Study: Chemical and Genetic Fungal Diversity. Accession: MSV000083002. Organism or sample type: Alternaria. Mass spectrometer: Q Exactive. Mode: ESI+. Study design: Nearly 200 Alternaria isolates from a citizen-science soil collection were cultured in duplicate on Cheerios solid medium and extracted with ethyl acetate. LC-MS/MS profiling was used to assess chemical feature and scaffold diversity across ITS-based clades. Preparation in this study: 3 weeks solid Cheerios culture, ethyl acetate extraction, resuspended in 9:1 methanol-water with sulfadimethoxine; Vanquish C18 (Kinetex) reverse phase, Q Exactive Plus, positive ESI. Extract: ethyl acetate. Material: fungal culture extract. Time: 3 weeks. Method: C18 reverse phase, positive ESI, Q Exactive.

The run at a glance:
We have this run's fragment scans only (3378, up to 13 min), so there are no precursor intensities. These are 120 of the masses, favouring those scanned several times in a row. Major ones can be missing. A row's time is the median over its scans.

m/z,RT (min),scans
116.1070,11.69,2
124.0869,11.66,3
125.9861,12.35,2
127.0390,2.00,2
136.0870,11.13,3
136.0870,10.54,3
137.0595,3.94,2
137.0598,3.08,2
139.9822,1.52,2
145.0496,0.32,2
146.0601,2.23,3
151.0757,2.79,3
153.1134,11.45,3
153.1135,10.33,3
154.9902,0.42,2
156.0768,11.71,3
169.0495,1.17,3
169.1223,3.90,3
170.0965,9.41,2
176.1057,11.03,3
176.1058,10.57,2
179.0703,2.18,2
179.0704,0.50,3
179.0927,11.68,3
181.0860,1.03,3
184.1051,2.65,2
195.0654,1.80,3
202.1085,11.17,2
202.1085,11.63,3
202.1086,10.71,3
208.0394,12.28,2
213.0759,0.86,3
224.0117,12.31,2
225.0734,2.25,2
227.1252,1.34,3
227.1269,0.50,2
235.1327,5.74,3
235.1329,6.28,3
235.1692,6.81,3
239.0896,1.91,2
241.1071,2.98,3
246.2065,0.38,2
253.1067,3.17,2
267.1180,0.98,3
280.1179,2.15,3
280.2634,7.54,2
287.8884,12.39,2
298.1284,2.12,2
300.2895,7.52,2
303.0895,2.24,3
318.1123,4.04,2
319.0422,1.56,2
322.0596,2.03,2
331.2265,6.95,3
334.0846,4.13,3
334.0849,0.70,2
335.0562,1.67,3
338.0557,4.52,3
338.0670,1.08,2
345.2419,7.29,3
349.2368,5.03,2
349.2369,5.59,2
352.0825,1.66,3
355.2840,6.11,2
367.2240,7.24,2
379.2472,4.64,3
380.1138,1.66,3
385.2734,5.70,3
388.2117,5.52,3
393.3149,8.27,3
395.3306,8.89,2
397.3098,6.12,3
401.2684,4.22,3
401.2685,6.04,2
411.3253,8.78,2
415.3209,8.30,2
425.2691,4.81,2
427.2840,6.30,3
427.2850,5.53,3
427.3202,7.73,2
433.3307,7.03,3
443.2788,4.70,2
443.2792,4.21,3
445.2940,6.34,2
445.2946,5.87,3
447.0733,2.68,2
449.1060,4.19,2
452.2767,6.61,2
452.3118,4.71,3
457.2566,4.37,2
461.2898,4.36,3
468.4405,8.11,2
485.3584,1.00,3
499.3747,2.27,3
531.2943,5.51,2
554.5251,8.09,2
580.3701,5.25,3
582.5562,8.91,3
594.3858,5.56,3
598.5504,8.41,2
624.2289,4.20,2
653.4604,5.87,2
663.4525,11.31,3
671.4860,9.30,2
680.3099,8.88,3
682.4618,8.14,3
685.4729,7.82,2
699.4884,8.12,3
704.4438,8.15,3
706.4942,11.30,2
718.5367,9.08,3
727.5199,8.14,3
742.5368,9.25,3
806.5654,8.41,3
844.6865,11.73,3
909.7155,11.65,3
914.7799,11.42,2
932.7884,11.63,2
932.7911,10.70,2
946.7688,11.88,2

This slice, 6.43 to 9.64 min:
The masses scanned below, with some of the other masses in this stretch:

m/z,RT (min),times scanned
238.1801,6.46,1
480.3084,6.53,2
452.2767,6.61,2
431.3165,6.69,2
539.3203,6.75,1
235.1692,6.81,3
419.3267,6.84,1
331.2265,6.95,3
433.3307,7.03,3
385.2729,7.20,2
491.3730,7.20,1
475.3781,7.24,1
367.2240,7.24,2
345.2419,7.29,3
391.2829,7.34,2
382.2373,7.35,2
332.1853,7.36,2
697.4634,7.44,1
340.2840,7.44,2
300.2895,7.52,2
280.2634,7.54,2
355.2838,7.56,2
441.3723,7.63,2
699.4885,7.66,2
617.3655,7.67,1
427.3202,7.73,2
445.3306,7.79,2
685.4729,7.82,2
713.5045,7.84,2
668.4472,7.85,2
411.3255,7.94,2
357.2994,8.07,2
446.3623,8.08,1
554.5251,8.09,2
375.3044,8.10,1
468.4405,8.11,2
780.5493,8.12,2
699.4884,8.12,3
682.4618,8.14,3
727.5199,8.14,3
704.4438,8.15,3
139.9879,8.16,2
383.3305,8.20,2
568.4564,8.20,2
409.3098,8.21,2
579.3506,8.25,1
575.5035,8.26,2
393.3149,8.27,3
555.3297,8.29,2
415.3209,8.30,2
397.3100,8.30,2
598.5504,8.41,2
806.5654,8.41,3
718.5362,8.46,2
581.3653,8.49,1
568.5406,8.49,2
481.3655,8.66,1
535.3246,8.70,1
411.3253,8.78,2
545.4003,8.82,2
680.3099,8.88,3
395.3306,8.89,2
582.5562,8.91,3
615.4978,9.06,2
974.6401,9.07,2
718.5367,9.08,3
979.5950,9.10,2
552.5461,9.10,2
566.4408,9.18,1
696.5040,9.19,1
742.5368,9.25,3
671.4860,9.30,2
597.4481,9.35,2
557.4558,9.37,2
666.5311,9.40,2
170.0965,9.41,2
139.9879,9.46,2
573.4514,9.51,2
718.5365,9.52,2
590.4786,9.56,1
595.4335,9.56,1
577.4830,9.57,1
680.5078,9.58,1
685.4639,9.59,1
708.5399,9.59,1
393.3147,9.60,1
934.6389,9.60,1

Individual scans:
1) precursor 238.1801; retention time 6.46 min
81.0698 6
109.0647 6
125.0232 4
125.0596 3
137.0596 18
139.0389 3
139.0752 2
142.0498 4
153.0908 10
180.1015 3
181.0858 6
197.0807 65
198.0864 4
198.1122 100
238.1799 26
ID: Best ion formula, uncertain: C14H24NO2+. Another ion of the same compound would help confirm this. Much of the strong signal is not assigned to this ion.

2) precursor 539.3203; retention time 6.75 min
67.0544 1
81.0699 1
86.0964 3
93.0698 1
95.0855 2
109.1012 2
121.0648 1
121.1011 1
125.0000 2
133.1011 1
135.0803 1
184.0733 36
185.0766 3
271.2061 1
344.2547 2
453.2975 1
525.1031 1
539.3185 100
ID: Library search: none. No confident formula. Fragments with one fitting formula: 95.0855 C7H11+, 86.0964 C5H12N+.

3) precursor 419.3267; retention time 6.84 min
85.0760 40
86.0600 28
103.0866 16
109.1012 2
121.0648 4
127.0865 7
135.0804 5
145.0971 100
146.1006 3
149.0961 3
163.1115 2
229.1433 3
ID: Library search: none. Formula candidates: C25H43N2O3+, score 0.82. If right, neutral C25H42N2O3, [M+H]+. If C25H43N2O3+: assigned product ions: 145.0971 C6H13N2O2+, 135.0804 C9H11O+, 127.0865 C6H11N2O+, 103.0866 C4H11N2O+, 86.0600 C4H8NO+, 85.0760 C4H9N2+.

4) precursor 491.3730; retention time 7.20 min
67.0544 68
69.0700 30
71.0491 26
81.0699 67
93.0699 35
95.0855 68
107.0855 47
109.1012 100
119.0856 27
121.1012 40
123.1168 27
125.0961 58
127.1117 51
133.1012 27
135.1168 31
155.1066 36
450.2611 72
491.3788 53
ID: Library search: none. No confident formula. Fragments with one fitting formula: 155.1066 C9H15O2+, 135.1168 C10H15+, 133.1012 C10H13+, 127.1117 C8H15O+, 125.0961 C8H13O+, 123.1168 C9H15+, 121.1012 C9H13+, 119.0856 C9H11+, 109.1012 C8H13+, 107.0855 C8H11+, 95.0855 C7H11+, 93.0699 C7H9+, 81.0699 C6H9+, 71.0491 C4H7O+, 69.0700 C5H9+, 67.0544 C5H7+.

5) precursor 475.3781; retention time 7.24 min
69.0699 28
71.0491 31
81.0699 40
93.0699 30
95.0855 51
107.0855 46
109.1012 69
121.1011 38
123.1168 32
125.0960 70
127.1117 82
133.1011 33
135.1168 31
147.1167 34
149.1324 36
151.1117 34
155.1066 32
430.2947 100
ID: Ion formula C30H51O4+; adduct and structure open. Likely class: Prenol lipids.
Annotated peaks: m/z 69.0699 C5H9+ | m/z 71.0491 C4H7O+ | m/z 81.0699 C6H9+ | m/z 93.0699 C7H9+ | m/z 95.0855 C7H11+ | m/z 107.0855 C8H11+ | m/z 109.1012 C8H13+ | m/z 121.1011 C9H13+ | m/z 123.1168 C9H15+ | m/z 125.0960 C8H13O+ | m/z 127.1117 C8H15O+ | m/z 133.1011 C10H13+ | m/z 135.1168 C10H15+ | m/z 147.1167 C11H15+ | m/z 149.1324 C11H17+ | m/z 151.1117 C10H15O+ | m/z 155.1066 C9H15O2+

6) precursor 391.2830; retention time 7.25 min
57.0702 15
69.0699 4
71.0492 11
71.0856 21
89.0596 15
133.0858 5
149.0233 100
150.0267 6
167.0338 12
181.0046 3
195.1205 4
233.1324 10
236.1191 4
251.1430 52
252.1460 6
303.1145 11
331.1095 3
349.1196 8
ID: Best ion formula, uncertain: C24H39O4+. Likely class: Benzene and substituted derivatives.
Annotated peaks: m/z 57.0702 C4H9+ | m/z 71.0492 C4H7O+ | m/z 71.0856 C5H11+ | m/z 149.0233 C8H5O3+ | m/z 167.0338 C8H7O4+

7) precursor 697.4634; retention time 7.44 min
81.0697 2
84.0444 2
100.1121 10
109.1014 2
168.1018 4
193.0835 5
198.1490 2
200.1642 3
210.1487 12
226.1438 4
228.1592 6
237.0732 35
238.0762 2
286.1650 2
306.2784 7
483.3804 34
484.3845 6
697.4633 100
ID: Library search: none. No confident formula. Fragments with one fitting formula: 109.1014 C8H13+, 100.1121 C6H14N+, 84.0444 C4H6NO+, 81.0697 C6H9+.

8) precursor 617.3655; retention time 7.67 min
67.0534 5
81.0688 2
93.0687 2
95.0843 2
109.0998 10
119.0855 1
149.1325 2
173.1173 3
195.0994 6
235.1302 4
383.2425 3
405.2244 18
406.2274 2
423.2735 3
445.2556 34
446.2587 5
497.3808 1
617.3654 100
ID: Best ion formula, uncertain: C31H49N6O7+. The call may need more than this one scan.
Annotated peaks: m/z 67.0534 C5H7+ | m/z 119.0855 C9H11+ | m/z 149.1325 C11H17+ | m/z 173.1173 C9H17O3+ | m/z 195.0994 C7H11N6O+ | m/z 235.1302 C10H15N6O+ | m/z 383.2425 C21H35O6+ | m/z 405.2244 C19H29N6O4+ | m/z 423.2735 C24H39O6+ | m/z 445.2556 C22H33N6O4+ | m/z 617.3654 C31H49N6O7+ (precursor)

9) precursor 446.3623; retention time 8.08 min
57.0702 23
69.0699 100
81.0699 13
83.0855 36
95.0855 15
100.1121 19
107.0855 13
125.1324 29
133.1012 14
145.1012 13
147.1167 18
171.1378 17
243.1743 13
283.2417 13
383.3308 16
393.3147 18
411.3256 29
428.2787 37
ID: Ion C28H48NO3+, likely [M+NH4]+ of C28H44O3; structure open.
Annotated peaks: m/z 57.0702 C4H9+ | m/z 69.0699 C5H9+ | m/z 81.0699 C6H9+ | m/z 83.0855 C6H11+ | m/z 95.0855 C7H11+ | m/z 107.0855 C8H11+ | m/z 125.1324 C9H17+ | m/z 133.1012 C10H13+ | m/z 145.1012 C11H13+ | m/z 147.1167 C11H15+ | m/z 171.1378 C10H19O2+ | m/z 243.1743 C17H23O+ | m/z 283.2417 C21H31+ | m/z 383.3308 C27H43O+ | m/z 393.3147 C28H41O+ | m/z 411.3256 C28H43O2+

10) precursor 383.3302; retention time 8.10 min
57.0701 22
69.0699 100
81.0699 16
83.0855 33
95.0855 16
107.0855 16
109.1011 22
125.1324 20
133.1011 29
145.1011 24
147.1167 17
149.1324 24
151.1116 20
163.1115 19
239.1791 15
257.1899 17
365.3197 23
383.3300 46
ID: Ion formula C27H43O+; adduct and structure open.
Annotated peaks: m/z 57.0701 C4H9+ | m/z 69.0699 C5H9+ | m/z 81.0699 C6H9+ | m/z 83.0855 C6H11+ | m/z 95.0855 C7H11+ | m/z 107.0855 C8H11+ | m/z 109.1011 C8H13+ | m/z 125.1324 C9H17+ | m/z 133.1011 C10H13+ | m/z 145.1011 C11H13+ | m/z 147.1167 C11H15+ | m/z 149.1324 C11H17+ | m/z 151.1116 C10H15O+ | m/z 163.1115 C11H15O+ | m/z 239.1791 C18H23+ | m/z 257.1899 C18H25O+ | m/z 365.3197 C27H41+ | m/z 383.3300 C27H43O+ (precursor)

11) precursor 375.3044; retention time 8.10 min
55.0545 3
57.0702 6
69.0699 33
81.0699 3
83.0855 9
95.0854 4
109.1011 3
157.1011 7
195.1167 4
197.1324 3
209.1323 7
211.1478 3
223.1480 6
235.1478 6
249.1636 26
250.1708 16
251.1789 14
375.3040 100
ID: Ion formula C28H39+; adduct and structure open.
Annotated peaks: m/z 55.0545 C4H7+ | m/z 57.0702 C4H9+ | m/z 69.0699 C5H9+ | m/z 81.0699 C6H9+ | m/z 83.0855 C6H11+ | m/z 95.0854 C7H11+ | m/z 109.1011 C8H13+ | m/z 157.1011 C12H13+ | m/z 195.1167 C15H15+ | m/z 197.1324 C15H17+ | m/z 209.1323 C16H17+ | m/z 211.1478 C16H19+ | m/z 223.1480 C17H19+ | m/z 235.1478 C18H19+ | m/z 249.1636 C19H21+ | m/z 250.1708 C19H22+• | m/z 251.1789 C19H23+ | m/z 375.3040 C28H39+ (precursor)

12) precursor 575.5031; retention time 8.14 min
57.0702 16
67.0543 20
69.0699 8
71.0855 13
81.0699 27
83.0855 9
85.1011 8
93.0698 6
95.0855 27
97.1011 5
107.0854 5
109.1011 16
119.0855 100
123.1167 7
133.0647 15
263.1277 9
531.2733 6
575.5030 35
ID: Best ion formula, uncertain: C37H67O4+.
Annotated peaks: m/z 57.0702 C4H9+ | m/z 67.0543 C5H7+ | m/z 69.0699 C5H9+ | m/z 71.0855 C5H11+ | m/z 81.0699 C6H9+ | m/z 83.0855 C6H11+ | m/z 85.1011 C6H13+ | m/z 93.0698 C7H9+ | m/z 95.0855 C7H11+ | m/z 97.1011 C7H13+ | m/z 107.0854 C8H11+ | m/z 109.1011 C8H13+ | m/z 119.0855 C9H11+ | m/z 123.1167 C9H15+ | m/z 133.0647 C9H9O+ | m/z 575.5030 C37H67O4+ (precursor)

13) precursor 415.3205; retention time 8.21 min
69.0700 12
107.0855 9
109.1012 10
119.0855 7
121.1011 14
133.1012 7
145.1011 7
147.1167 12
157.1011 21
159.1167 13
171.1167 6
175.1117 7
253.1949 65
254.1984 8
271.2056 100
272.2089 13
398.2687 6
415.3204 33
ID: Putatively diosgenin (C27H42O3, [M+H]+): CC1CCC2(OC1)OC1CC3C4CC=C5CC(O)CCC5(C)C4CCC3(C)C1C2C Regioisomers cannot be ruled out by MS2. Compound class: Prenol lipids.
Annotated peaks: m/z 107.0855 C8H11+ | m/z 109.1012 C8H13+ | m/z 119.0855 C9H11+ | m/z 121.1011 C9H13+ | m/z 133.1012 C10H13+ | m/z 145.1011 C11H13+ | m/z 147.1167 C11H15+ | m/z 157.1011 C12H13+ | m/z 159.1167 C12H15+ | m/z 171.1167 C13H15+ | m/z 175.1117 C12H15O+ | m/z 253.1949 C19H25+ | m/z 271.2056 C19H27O+ | m/z 415.3204 C27H43O3+ (precursor)

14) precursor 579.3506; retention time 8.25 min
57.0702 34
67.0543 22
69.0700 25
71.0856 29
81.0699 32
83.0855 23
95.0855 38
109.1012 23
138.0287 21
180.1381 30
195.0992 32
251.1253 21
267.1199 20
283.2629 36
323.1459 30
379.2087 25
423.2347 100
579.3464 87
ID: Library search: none. Formula candidates: C30H52NaO9+, score 0.14. Fragments with one fitting formula: 109.1012 C8H13+, 95.0855 C7H11+, 83.0855 C6H11+, 81.0699 C6H9+, 71.0856 C5H11+, 69.0700 C5H9+, 67.0543 C5H7+, 57.0702 C4H9+.

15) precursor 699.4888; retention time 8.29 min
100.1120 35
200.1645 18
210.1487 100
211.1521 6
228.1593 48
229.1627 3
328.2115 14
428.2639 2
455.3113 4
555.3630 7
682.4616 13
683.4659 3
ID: Level 2: Enniatin A | C36H63N3O9 | [M+NH4]+ | C1(C(C)C)OC(=O)C(C(C)CC)N(C)C(=O)C(C(C)C)OC(=O)C(C(C)CC)N(C)C(=O)C(C(C)C)OC(=O)C(C(C)CC)N(C)C1=O A positional isomer or stereoisomer could give the same spectrum. Belongs to Peptidomimetics.
Annotated peaks: m/z 100.1120 C6H14N+ | m/z 200.1645 C11H22NO2+ | m/z 210.1487 C12H20NO2+ | m/z 228.1593 C12H22NO3+ | m/z 328.2115 C17H30NO5+ | m/z 428.2639 C22H38NO7+ | m/z 455.3113 C24H43N2O6+ | m/z 555.3630 C29H51N2O8+ | m/z 682.4616 C36H64N3O9+

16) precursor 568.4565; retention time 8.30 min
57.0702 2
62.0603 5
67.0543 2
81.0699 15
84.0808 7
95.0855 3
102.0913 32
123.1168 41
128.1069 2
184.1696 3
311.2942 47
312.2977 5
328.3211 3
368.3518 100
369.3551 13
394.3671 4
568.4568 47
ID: Ion C33H62NO6+, likely [M+H]+ of C33H61NO6; structure open. Likely class: Fatty Acyls.
Chance of each structure for C33H61NO6 [M+H]+: CCCCCCCCCCCCCCCCCC(=O)OCCN1C(C)(C)CC(OC(=O)CCC(=O)O)CC1(C)C (in silico), p=0.22 | none of these, p=0.78
Annotated peaks: m/z 62.0603 C2H8NO+ | m/z 81.0699 C6H9+ | m/z 84.0808 C5H10N+ | m/z 102.0913 C5H12NO+ | m/z 123.1168 C9H15+ | m/z 311.2942 C20H39O2+ | m/z 368.3518 C23H46NO2+ | m/z 394.3671 C25H48NO2+ | m/z 568.4568 C33H62NO6+ (precursor)

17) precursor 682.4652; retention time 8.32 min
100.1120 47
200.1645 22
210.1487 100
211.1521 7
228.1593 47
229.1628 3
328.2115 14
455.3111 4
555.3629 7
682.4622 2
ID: Comes out with scan 15, and the two masses fit one molecule, C36H63N3O9, as [M+NH4]+ there and [M+H]+ here. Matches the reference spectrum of Enniatin A. Formula C36H63N3O9, ion [M+H]+, structure CCC(C)C1C(=O)OC(C(C)C)C(=O)N(C)C(C(C)CC)C(=O)OC(C(C)C)C(=O)N(C)C(C(C)CC)C(=O)OC(C(C)C)C(=O)N1C. Isomers are not excluded.
Annotated peaks: m/z 100.1120 C6H14N+ | m/z 200.1645 C11H22NO2+ | m/z 210.1487 C12H20NO2+ | m/z 228.1593 C12H22NO3+ | m/z 328.2115 C17H30NO5+ | m/z 455.3111 C24H43N2O6+ | m/z 555.3629 C29H51N2O8+ | m/z 682.4622 C36H64N3O9+ (precursor)

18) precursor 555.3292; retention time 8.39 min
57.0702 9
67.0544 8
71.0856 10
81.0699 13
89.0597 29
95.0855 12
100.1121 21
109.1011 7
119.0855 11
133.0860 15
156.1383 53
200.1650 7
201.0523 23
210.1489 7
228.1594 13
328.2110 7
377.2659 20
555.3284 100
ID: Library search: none. No confident formula. Fragments with one fitting formula: 156.1383 C9H18NO+, 133.0860 C6H13O3+, 119.0855 C9H11+, 109.1011 C8H13+, 100.1121 C6H14N+, 95.0855 C7H11+, 89.0597 C4H9O2+, 81.0699 C6H9+, 71.0856 C5H11+, 67.0544 C5H7+, 57.0702 C4H9+. Commonly read as 133.0860 (polyethylene glycol unit), 89.0597 (polyethylene glycol unit), though other structures fit.

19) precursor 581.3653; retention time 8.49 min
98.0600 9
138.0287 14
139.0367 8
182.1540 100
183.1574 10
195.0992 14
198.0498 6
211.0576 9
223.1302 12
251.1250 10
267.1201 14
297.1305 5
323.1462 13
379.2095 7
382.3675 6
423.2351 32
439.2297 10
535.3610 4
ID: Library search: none. No confident formula. Fragments with one fitting formula: 98.0600 C5H8NO+.

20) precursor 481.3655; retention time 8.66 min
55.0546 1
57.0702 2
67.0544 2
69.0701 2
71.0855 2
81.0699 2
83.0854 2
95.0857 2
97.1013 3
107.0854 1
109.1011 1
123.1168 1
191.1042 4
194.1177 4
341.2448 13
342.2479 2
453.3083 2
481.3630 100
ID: Ion C30H50NaO3+, likely [M+Na]+ of C30H50O3; structure open. Another ion of the same compound would help confirm this.
Annotated peaks: m/z 55.0546 C4H7+ | m/z 57.0702 C4H9+ | m/z 67.0544 C5H7+ | m/z 69.0701 C5H9+ | m/z 71.0855 C5H11+ | m/z 81.0699 C6H9+ | m/z 83.0854 C6H11+ | m/z 95.0857 C7H11+ | m/z 97.1013 C7H13+ | m/z 107.0854 C8H11+ | m/z 109.1011 C8H13+ | m/z 123.1168 C9H15+ | m/z 191.1042 C10H16NaO2+ | m/z 341.2448 C21H34NaO2+ | m/z 481.3630 C30H50NaO3+ (precursor)

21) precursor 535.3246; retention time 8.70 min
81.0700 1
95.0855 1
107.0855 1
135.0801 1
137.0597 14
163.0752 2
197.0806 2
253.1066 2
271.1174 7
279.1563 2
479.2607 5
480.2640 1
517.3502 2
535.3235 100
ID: Ion C28H48NaO8+, likely [M+Na]+ of C28H48O8; structure open. Another ion of the same compound would help confirm this.
Annotated peaks: m/z 81.0700 C6H9+ | m/z 95.0855 C7H11+ | m/z 135.0801 C9H11O+ | m/z 137.0597 C8H9O2+ | m/z 163.0752 C10H11O2+ | m/z 197.0806 C10H13O4+ | m/z 253.1066 C13H17O5+ | m/z 271.1174 C13H19O6+ | m/z 279.1563 C14H24NaO4+ | m/z 479.2607 C24H40NaO8+ | m/z 535.3235 C28H48NaO8+ (precursor)

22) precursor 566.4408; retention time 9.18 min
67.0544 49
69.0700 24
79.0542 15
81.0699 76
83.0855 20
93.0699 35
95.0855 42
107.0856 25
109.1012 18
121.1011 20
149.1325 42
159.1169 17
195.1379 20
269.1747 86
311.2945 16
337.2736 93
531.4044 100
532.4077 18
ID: Best ion formula, uncertain: C33H60NO6+.
Annotated peaks: m/z 67.0544 C5H7+ | m/z 69.0700 C5H9+ | m/z 79.0542 C6H7+ | m/z 81.0699 C6H9+ | m/z 83.0855 C6H11+ | m/z 93.0699 C7H9+ | m/z 95.0855 C7H11+ | m/z 107.0856 C8H11+ | m/z 109.1012 C8H13+ | m/z 121.1011 C9H13+ | m/z 149.1325 C11H17+ | m/z 159.1169 C12H15+ | m/z 195.1379 C12H19O2+ | m/z 269.1747 C15H25O4+ | m/z 311.2945 C20H39O2+ | m/z 337.2736 C21H37O3+ | m/z 531.4044 C33H55O5+

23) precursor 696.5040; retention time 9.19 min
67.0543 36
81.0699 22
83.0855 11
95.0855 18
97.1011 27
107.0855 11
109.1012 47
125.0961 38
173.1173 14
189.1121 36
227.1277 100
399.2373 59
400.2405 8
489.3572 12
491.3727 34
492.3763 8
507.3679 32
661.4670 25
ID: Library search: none. Formula candidates: C39H70NO9+, score 0.87. If right, neutral C39H69NO9, [M+H]+. If C39H70NO9+: assigned product ions: 661.4670 C39H65O8+, 507.3679 C30H51O6+, 491.3727 C30H51O5+, 489.3572 C30H49O5+, 399.2373 C21H35O7+, 227.1277 C12H19O4+, 189.1121 C9H17O4+, 173.1173 C9H17O3+, 125.0961 C8H13O+, 109.1012 C8H13+, 107.0855 C8H11+, 97.1011 C7H13+, 95.0855 C7H11+, 83.0855 C6H11+, 81.0699 C6H9+, 67.0543 C5H7+. Neutral losses: H2O + NH3 to 661.4670.

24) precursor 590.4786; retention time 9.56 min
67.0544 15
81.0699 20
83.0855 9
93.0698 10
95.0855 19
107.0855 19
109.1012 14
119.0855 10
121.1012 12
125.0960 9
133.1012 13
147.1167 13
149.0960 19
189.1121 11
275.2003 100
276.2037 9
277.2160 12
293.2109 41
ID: Ion C36H64NO5+, likely [M+NH4]+ of C36H60O5; structure open. A better scan would help confirm this.
Annotated peaks: m/z 67.0544 C5H7+ | m/z 81.0699 C6H9+ | m/z 83.0855 C6H11+ | m/z 93.0698 C7H9+ | m/z 95.0855 C7H11+ | m/z 107.0855 C8H11+ | m/z 109.1012 C8H13+ | m/z 119.0855 C9H11+ | m/z 121.1012 C9H13+ | m/z 125.0960 C8H13O+ | m/z 133.1012 C10H13+ | m/z 147.1167 C11H15+ | m/z 149.0960 C10H13O+ | m/z 189.1121 C9H17O4+ | m/z 275.2003 C18H27O2+ | m/z 277.2160 C18H29O2+ | m/z 293.2109 C18H29O3+

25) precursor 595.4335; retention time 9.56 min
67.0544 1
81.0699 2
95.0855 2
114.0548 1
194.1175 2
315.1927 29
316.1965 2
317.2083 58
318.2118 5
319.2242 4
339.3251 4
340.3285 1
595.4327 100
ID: Appears at about the same time as scan 24, and the two masses fit one molecule, C36H60O5, as [M+NH4]+ there and [M+Na]+ here. So this ion is probably C36H60NaO5+.
Annotated peaks: m/z 315.1927 C18H28NaO3+ | m/z 317.2083 C18H30NaO3+ | m/z 319.2242 C18H32NaO3+ | m/z 339.3251 C22H43O2+ | m/z 595.4327 C36H60NaO5+ (precursor)

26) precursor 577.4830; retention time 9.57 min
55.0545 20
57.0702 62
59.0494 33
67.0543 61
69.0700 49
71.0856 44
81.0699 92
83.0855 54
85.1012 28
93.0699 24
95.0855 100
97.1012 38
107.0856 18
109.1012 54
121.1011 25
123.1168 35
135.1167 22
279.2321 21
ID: Best ion formula, uncertain: C36H65O5+. Likely class: Glycerolipids. A better scan would help confirm this.
Annotated peaks: m/z 55.0545 C4H7+ | m/z 57.0702 C4H9+ | m/z 59.0494 C3H7O+ | m/z 67.0543 C5H7+ | m/z 69.0700 C5H9+ | m/z 71.0856 C5H11+ | m/z 81.0699 C6H9+ | m/z 83.0855 C6H11+ | m/z 85.1012 C6H13+ | m/z 93.0699 C7H9+ | m/z 95.0855 C7H11+ | m/z 97.1012 C7H13+ | m/z 107.0856 C8H11+ | m/z 109.1012 C8H13+ | m/z 121.1011 C9H13+ | m/z 123.1168 C9H15+ | m/z 135.1167 C10H15+ | m/z 279.2321 C18H31O2+

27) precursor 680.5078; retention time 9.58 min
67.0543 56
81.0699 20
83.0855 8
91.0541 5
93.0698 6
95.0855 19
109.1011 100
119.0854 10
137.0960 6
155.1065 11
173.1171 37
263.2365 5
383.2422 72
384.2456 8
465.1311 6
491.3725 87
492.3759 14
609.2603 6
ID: Best ion formula, uncertain: C39H70NO8+.
Annotated peaks: m/z 67.0543 C5H7+ | m/z 81.0699 C6H9+ | m/z 83.0855 C6H11+ | m/z 91.0541 C7H7+ | m/z 93.0698 C7H9+ | m/z 95.0855 C7H11+ | m/z 109.1011 C8H13+ | m/z 119.0854 C9H11+ | m/z 137.0960 C9H13O+ | m/z 155.1065 C9H15O2+ | m/z 173.1171 C9H17O3+ | m/z 263.2365 C18H31O+ | m/z 383.2422 C21H35O6+ | m/z 491.3725 C30H51O5+

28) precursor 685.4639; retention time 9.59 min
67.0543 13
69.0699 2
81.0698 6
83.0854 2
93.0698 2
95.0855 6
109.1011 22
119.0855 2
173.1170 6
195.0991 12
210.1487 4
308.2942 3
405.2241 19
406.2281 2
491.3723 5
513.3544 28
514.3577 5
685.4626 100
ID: Best ion formula, uncertain: C39H66NaO8+.
Annotated peaks: m/z 67.0543 C5H7+ | m/z 69.0699 C5H9+ | m/z 81.0698 C6H9+ | m/z 83.0854 C6H11+ | m/z 93.0698 C7H9+ | m/z 95.0855 C7H11+ | m/z 109.1011 C8H13+ | m/z 119.0855 C9H11+ | m/z 173.1170 C9H17O3+ | m/z 195.0991 C9H16NaO3+ | m/z 405.2241 C21H34NaO6+ | m/z 491.3723 C30H51O5+ | m/z 513.3544 C30H50NaO5+ | m/z 685.4626 C39H66NaO8+ (precursor)

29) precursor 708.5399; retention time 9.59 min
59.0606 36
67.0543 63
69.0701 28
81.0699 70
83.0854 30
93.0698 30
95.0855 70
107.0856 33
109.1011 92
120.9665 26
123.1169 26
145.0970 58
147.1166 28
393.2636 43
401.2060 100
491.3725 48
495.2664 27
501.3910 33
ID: Best ion formula, uncertain: C41H74NO8+.
Annotated peaks: m/z 67.0543 C5H7+ | m/z 69.0701 C5H9+ | m/z 81.0699 C6H9+ | m/z 83.0854 C6H11+ | m/z 93.0698 C7H9+ | m/z 95.0855 C7H11+ | m/z 107.0856 C8H11+ | m/z 109.1011 C8H13+ | m/z 123.1169 C9H15+ | m/z 147.1166 C11H15+ | m/z 393.2636 C23H37O5+ | m/z 491.3725 C30H51O5+

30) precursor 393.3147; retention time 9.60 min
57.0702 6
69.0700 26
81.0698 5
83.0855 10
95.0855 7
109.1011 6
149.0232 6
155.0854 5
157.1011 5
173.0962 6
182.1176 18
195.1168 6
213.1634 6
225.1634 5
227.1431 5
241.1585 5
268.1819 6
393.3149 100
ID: Ion C28H41O+, likely [M+H]+ of C28H40O; structure open.
Chance of each structure for C28H40O [M+H]+: Ergosta-4,6,8(14),22-tetraen-3-one, CC(C)C(C)C=CC(C)C1CCC2=C3C=CC4=CC(=O)CCC4(C)C3CCC21C, p=0.39 | none of these, p=0.61
Annotated peaks: m/z 57.0702 C4H9+ | m/z 69.0700 C5H9+ | m/z 81.0698 C6H9+ | m/z 83.0855 C6H11+ | m/z 95.0855 C7H11+ | m/z 109.1011 C8H13+ | m/z 155.0854 C12H11+ | m/z 157.1011 C12H13+ | m/z 173.0962 C12H13O+ | m/z 195.1168 C15H15+ | m/z 213.1634 C16H21+ | m/z 225.1634 C17H21+ | m/z 227.1431 C16H19O+ | m/z 241.1585 C17H21O+ | m/z 268.1819 C19H24O+• | m/z 393.3149 C28H41O+ (precursor)

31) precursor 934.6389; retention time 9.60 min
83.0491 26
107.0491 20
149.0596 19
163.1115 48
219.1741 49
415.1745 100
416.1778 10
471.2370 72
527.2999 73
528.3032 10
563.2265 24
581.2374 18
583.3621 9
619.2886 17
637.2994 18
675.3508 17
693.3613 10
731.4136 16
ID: Likely CC(C)(C)c1cc(CCC(=O)OCC(CO)(COC(=O)CCc2cc(C(C)(C)C)c(O)c(C(C)(C)C)c2)COC(=O)CCc2cc(C(C)(C)C)c(O)c(C(C)(C)C)c2)cc(C(C)(C)C)c1O (C56H84O10, [M+NH4]+).
Chance of each structure for C56H84O10 [M+NH4]+: CC(C)(C)c1cc(CCC(=O)OCC(CO)(COC(=O)CCc2cc(C(C)(C)C)c(O)c(C(C)(C)C)c2)COC(=O)CCc2cc(C(C)(C)C)c(O)c(C(C)(C)C)c2)cc(C(C)(C)C)c1O, p=0.75 | none of these, p=0.25
Annotated peaks: m/z 83.0491 C5H7O+ | m/z 107.0491 C7H7O+ hydroxybenzyl | m/z 149.0596 C9H9O2+ | m/z 163.1115 C11H15O+ | m/z 219.1741 C15H23O+ (piece *Cc1cc(C(C)(C)C)c(O)c(C(C)(C)C)c1) | m/z 415.1745 C23H27O7+ | m/z 471.2370 C27H35O7+ | m/z 527.2999 C31H43O7+ | m/z 581.2374 C32H37O10+ | m/z 583.3621 C35H51O7+ | m/z 637.2994 C36H45O10+ | m/z 693.3613 C40H53O10+

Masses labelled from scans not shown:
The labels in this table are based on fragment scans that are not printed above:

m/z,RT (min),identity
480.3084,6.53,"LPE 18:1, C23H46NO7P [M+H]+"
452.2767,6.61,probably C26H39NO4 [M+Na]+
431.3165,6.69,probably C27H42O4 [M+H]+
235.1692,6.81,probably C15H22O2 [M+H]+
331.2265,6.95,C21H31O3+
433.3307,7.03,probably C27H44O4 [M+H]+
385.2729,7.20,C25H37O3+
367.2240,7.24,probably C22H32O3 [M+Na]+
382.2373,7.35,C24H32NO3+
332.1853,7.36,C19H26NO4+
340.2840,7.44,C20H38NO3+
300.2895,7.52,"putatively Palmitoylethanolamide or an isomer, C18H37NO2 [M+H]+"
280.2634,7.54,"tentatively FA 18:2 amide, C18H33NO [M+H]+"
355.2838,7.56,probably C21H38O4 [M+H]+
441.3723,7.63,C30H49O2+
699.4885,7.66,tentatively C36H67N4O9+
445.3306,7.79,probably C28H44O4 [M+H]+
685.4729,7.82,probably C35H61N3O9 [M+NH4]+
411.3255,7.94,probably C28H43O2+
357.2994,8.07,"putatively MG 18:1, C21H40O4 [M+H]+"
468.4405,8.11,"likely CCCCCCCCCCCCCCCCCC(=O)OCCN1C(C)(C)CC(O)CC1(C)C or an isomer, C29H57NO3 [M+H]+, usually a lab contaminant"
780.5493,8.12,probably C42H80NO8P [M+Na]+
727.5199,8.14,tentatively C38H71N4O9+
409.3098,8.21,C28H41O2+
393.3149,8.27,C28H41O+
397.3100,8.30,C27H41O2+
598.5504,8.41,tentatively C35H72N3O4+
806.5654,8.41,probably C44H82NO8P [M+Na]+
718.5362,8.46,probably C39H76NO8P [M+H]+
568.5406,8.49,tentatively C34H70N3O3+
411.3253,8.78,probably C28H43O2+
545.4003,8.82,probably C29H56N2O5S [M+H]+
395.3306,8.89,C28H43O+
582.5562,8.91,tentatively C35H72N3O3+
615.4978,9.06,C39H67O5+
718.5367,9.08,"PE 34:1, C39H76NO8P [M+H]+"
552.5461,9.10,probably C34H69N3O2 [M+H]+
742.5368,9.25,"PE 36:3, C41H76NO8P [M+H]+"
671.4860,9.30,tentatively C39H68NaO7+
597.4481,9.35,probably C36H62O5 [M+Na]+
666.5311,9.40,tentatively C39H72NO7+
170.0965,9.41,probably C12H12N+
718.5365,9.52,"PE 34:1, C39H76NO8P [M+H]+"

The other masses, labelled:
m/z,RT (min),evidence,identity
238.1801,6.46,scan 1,tentatively C14H24NO2+ (the spectrum may be mixed)
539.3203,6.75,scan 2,unlabelled
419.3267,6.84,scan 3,unlabelled
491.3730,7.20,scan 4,unlabelled
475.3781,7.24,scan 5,C30H51O4+
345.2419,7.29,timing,probably [M+H]+ of the molecule that gives 367.2240 (C22H32O3)
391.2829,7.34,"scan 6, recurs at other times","tentatively C24H39O4+ (perhaps background, or a peak's tail)"
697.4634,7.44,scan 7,unlabelled
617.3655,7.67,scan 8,tentatively C31H49N6O7+
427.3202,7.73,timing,probably [M+H-H2O]+ of the molecule that gives 445.3306 (C28H44O4)
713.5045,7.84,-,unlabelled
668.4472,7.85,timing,probably [M+H]+ of the molecule that gives 685.4729 (C35H61N3O9)
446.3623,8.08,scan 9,probably C28H44O3 [M+NH4]+
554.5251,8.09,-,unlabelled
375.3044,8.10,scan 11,C28H39+
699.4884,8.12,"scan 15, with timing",probably [M+NH4]+ of the molecule that gives 682.4618 (putatively Enniatin A or an isomer)
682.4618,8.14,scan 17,"putatively Enniatin A or an isomer, C36H63N3O9 [M+H]+"
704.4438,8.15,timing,probably [M+Na]+ of the molecule that gives 682.4618 (putatively Enniatin A or an isomer)
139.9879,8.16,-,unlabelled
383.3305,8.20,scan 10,C27H43O+
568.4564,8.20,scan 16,probably C33H61NO6 [M+H]+
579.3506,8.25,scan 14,unlabelled
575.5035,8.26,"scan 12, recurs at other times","tentatively C37H67O4+ (perhaps background, or a peak's tail)"
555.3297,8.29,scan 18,unlabelled
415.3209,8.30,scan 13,"putatively diosgenin, C27H42O3 [M+H]+"
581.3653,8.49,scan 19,unlabelled
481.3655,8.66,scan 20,probably C30H50O3 [M+Na]+
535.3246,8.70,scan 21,probably C28H48O8 [M+Na]+
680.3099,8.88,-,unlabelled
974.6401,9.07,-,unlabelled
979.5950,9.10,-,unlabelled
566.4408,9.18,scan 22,tentatively C33H60NO6+
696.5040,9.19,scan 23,unlabelled
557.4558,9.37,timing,probably [M+H-H2O]+ of the molecule that gives 597.4481 (C36H62O5)
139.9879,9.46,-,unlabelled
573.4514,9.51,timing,probably [M+H]+ of the molecule that gives 590.4786 (C36H60O5)
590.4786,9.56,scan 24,probably C36H60O5 [M+NH4]+
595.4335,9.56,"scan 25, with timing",probably [M+Na]+ of the molecule that gives 590.4786 (C36H60O5)
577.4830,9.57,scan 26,tentatively C36H65O5+
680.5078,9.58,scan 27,tentatively C39H70NO8+
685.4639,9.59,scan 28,tentatively C39H66NaO8+
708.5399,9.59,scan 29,tentatively C41H74NO8+
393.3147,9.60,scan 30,probably C28H40O [M+H]+
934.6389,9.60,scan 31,"likely CC(C)(C)c1cc(CCC(=O)OCC(CO)(COC(=O)CCc2cc(C(C)(C)C)c(O)c(C(C)(C)C)c2)COC(=O)CCc2cc(C(C)(C)C)c(O)c(C(C)(C)C)c2)cc(C(C)(C)C)c1O, C56H84O10 [M+NH4]+, usually a lab contaminant"

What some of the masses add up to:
- At 7.24 min, 2 masses probably come from one molecule, C22H32O3: 367.2240 [M+Na]+ and 345.2419 [M+H]+.
- At 7.79 min, 2 masses probably come from one molecule, C28H44O4: 445.3306 [M+H]+ and 427.3202 [M+H-H2O]+.
- At 7.82 min, 2 masses probably come from one molecule, C35H61N3O9: 685.4729 [M+NH4]+ and 668.4472 [M+H]+.
- At 8.14 min, 3 masses probably come from one molecule, putatively Enniatin A or an isomer (C36H63N3O9): 682.4618 [M+H]+, 704.4438 [M+Na]+ and 699.4884 [M+NH4]+.
- At 9.35 min, 2 masses probably come from one molecule, C36H62O5: 597.4481 [M+Na]+ and 557.4558 [M+H-H2O]+.
- At 9.56 min, 3 masses probably come from one molecule, C36H60O5: 590.4786 [M+NH4]+, 573.4514 [M+H]+ and 595.4335 [M+Na]+.